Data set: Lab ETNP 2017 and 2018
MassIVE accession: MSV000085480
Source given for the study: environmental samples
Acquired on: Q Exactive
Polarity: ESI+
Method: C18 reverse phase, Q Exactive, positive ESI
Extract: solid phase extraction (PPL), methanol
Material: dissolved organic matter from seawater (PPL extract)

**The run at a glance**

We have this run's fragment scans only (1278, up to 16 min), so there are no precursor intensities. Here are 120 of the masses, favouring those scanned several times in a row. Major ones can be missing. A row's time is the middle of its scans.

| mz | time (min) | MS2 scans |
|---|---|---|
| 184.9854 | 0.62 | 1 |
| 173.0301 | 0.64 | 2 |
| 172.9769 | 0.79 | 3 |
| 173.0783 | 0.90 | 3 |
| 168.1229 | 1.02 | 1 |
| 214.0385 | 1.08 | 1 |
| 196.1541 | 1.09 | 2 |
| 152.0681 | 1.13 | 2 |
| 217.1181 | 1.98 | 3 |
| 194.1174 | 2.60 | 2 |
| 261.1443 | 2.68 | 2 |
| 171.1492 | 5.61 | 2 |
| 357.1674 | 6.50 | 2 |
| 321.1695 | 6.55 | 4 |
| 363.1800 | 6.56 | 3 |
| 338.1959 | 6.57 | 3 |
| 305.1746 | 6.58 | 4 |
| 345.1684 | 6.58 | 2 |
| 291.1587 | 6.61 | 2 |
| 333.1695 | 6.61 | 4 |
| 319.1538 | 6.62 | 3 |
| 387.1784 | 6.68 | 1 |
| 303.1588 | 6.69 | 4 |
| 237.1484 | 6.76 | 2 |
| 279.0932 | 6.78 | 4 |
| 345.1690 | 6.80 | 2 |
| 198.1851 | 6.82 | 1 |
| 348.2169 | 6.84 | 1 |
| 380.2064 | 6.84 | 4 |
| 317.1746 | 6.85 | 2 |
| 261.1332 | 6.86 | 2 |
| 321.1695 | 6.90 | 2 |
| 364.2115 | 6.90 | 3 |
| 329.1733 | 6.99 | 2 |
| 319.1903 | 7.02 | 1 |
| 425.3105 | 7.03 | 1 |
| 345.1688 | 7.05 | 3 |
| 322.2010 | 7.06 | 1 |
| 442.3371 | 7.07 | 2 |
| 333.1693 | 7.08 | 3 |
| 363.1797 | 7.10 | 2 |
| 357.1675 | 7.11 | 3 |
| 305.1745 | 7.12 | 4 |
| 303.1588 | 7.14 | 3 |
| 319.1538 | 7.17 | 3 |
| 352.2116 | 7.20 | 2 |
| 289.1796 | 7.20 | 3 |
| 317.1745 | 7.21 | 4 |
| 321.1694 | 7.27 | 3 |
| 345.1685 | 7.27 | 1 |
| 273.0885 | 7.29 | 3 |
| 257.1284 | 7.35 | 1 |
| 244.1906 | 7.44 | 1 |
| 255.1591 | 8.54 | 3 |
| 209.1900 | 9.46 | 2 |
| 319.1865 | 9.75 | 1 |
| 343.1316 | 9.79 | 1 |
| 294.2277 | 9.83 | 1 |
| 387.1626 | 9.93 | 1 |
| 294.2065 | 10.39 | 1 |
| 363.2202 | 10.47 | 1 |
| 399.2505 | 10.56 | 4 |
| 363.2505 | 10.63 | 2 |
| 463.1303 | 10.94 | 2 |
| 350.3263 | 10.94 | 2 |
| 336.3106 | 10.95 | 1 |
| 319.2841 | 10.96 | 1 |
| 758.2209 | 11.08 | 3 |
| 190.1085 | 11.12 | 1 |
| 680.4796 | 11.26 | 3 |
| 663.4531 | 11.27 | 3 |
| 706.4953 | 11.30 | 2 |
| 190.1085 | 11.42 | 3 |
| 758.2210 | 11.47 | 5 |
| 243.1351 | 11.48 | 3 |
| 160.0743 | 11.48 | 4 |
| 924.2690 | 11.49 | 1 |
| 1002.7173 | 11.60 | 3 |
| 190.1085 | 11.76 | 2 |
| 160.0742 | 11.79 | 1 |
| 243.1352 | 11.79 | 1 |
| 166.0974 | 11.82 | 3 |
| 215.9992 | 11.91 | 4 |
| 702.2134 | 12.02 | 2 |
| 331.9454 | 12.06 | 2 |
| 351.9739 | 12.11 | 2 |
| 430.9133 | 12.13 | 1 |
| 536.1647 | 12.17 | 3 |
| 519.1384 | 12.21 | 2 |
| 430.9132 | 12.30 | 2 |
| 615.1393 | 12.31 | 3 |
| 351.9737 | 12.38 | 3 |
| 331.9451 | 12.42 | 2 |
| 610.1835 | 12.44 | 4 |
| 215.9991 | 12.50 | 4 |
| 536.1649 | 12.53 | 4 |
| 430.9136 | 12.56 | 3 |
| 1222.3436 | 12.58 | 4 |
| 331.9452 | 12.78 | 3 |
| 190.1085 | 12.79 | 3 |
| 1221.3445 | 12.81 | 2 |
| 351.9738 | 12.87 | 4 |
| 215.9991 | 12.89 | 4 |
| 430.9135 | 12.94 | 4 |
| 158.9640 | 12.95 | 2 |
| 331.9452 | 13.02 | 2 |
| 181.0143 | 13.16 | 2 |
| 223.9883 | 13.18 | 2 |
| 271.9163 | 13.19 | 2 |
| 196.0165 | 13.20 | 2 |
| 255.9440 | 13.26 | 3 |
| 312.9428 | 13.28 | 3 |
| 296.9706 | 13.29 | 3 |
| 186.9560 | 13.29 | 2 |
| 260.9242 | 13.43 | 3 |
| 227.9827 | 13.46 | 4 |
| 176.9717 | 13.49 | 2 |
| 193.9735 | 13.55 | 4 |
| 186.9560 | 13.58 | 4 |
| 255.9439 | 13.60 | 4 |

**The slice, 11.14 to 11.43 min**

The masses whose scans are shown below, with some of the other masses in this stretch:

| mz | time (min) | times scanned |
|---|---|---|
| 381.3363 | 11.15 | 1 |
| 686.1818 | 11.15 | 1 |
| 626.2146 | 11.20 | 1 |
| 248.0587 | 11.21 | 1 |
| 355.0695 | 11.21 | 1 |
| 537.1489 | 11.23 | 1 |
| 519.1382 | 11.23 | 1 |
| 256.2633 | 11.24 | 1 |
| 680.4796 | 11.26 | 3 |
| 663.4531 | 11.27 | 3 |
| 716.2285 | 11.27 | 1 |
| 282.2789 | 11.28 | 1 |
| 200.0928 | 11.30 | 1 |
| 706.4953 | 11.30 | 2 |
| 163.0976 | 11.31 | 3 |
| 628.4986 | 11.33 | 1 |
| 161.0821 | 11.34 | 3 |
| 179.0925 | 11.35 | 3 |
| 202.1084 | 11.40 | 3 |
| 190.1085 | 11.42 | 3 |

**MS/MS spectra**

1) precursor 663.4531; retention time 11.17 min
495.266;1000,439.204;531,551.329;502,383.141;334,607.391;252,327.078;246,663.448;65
Neutral formula C42H63O4P ([M+H]+); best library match Tris(2,4-di-tert-butylphenyl)phosphate, SMILES CC(C)(C)c1ccc(OP(=O)(Oc2ccc(C(C)(C)C)cc2C(C)(C)C)Oc2ccc(C(C)(C)C)cc2C(C)(C)C)c(C(C)(C)C)c1.

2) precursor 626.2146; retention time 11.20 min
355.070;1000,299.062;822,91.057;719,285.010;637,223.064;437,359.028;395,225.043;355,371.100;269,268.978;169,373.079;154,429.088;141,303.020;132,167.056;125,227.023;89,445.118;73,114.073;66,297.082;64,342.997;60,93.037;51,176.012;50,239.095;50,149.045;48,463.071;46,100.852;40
Reads as siloxane background ion.

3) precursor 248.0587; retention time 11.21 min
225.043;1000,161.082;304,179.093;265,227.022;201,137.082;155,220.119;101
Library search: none. No confident formula.

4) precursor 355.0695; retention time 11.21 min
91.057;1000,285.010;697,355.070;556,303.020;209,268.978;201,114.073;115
Reads as siloxane background ion.

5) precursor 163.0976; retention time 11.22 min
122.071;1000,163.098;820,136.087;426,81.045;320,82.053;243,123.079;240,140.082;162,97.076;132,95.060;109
Ion formula C8H11N4+; adduct and structure open.

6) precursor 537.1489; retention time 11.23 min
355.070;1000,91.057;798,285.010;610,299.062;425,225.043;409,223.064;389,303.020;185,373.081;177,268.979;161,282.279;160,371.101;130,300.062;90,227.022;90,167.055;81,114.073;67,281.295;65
Reads as siloxane background ion.

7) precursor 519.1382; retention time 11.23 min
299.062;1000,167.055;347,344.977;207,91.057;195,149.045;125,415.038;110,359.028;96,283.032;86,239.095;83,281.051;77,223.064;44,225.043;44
Reads as siloxane background ion.

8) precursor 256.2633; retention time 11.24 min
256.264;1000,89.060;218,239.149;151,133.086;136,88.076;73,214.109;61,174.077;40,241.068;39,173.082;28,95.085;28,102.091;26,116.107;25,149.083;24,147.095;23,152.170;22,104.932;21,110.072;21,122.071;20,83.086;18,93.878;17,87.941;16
Ion formula C16H34NO+; adduct and structure open. A better scan would help confirm this.

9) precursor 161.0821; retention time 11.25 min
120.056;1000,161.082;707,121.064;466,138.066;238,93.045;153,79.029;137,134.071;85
Assigned ions: 120.056 C6H6N3+, 93.045 C5H5N2+. Ion formula C8H9N4+; adduct and structure open.

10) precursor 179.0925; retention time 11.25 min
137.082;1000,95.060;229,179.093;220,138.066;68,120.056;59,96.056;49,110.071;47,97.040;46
Fragment formulas: 138.066 C6H8N3O+, 137.082 C6H9N4+, 120.056 C6H6N3+, 95.060 C5H7N2+. Ion formula C8H11N4O+; adduct and structure open.

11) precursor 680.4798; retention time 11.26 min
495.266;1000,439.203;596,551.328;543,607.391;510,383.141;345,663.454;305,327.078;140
Elutes with scan 1, and the two masses fit one molecule, C42H63O4P, as [M+H]+ there and [M+NH4]+ here. [M+NH4]+ of C42H63O4P, probably Tris(2,4-di-tert-butylphenyl)phosphate, CC(C)(C)c1ccc(OP(=O)(Oc2ccc(C(C)(C)C)cc2C(C)(C)C)Oc2ccc(C(C)(C)C)cc2C(C)(C)C)c(C(C)(C)C)c1. Class: Organic phosphoric acids and derivatives.
Ranked candidates for C42H63O4P [M+NH4]+: Tris(2,4-di-tert-butylphenyl)phosphate, CC(C)(C)c1ccc(OP(=O)(Oc2ccc(C(C)(C)C)cc2C(C)(C)C)Oc2ccc(C(C)(C)C)cc2C(C)(C)C)c(C(C)(C)C)c1 (84%) | other (16%)

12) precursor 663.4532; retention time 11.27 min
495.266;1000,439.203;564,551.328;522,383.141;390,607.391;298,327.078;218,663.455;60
Tris(2,4-di-tert-butylphenyl)phosphate, C42H63O4P, [M+H]+, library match (level 2). SMILES CC(C)(C)c1ccc(OP(=O)(Oc2ccc(C(C)(C)C)cc2C(C)(C)C)Oc2ccc(C(C)(C)C)cc2C(C)(C)C)c(C(C)(C)C)c1. Class: Organic acids and derivatives > Organic phosphoric acids and derivatives.

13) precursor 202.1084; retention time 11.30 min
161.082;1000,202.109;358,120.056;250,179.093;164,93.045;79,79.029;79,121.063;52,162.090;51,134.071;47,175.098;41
Ion formula C10H12N5+; adduct and structure open.

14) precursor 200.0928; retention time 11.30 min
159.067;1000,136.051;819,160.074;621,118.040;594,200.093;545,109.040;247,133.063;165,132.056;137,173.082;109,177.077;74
Ion formula C10H10N5+; adduct and structure open.

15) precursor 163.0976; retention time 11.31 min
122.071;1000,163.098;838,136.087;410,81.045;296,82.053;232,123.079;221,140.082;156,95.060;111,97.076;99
Ion formula C8H11N4+; adduct and structure open.

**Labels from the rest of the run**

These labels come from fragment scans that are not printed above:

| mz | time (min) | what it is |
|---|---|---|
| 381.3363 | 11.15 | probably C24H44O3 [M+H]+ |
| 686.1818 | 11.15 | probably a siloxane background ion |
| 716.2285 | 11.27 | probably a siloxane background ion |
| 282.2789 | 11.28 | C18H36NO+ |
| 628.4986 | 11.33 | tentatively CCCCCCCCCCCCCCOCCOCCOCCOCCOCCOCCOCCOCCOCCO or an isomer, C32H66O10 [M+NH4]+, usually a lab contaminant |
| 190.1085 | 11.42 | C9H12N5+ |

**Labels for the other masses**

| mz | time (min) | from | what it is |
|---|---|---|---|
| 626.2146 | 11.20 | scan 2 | probably a siloxane background ion |
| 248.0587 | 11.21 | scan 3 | no label |
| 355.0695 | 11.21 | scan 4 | probably a siloxane background ion |
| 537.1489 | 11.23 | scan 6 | probably a siloxane background ion |
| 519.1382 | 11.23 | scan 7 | probably a siloxane background ion |
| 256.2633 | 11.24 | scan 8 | probably C16H34NO+ |
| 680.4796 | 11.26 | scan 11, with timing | probably [M+NH4]+ of the molecule that gives 663.4531 (putatively Tris(2,4-di-tert-butylphenyl)phosphate), usually a lab contaminant |
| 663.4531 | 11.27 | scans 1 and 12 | putatively Tris(2,4-di-tert-butylphenyl)phosphate, C42H63O4P [M+H]+, usually a lab contaminant |
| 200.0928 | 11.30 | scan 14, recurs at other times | C10H10N5+ (perhaps background, or a peak's tail) |
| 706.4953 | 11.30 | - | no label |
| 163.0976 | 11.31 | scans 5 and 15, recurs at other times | C8H11N4+ (perhaps background, or a peak's tail) |
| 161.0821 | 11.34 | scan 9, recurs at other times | C8H9N4+ (perhaps background, or a peak's tail) |
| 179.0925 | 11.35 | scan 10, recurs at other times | C8H11N4O+ (perhaps background, or a peak's tail) |
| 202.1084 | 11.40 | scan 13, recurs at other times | C10H12N5+ (perhaps background, or a peak's tail) |

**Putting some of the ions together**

- At 11.27 min, 2 masses probably come from one molecule, putatively Tris(2,4-di-tert-butylphenyl)phosphate (C42H63O4P), usually a lab contaminant: 663.4531 [M+H]+ and 680.4796 [M+NH4]+.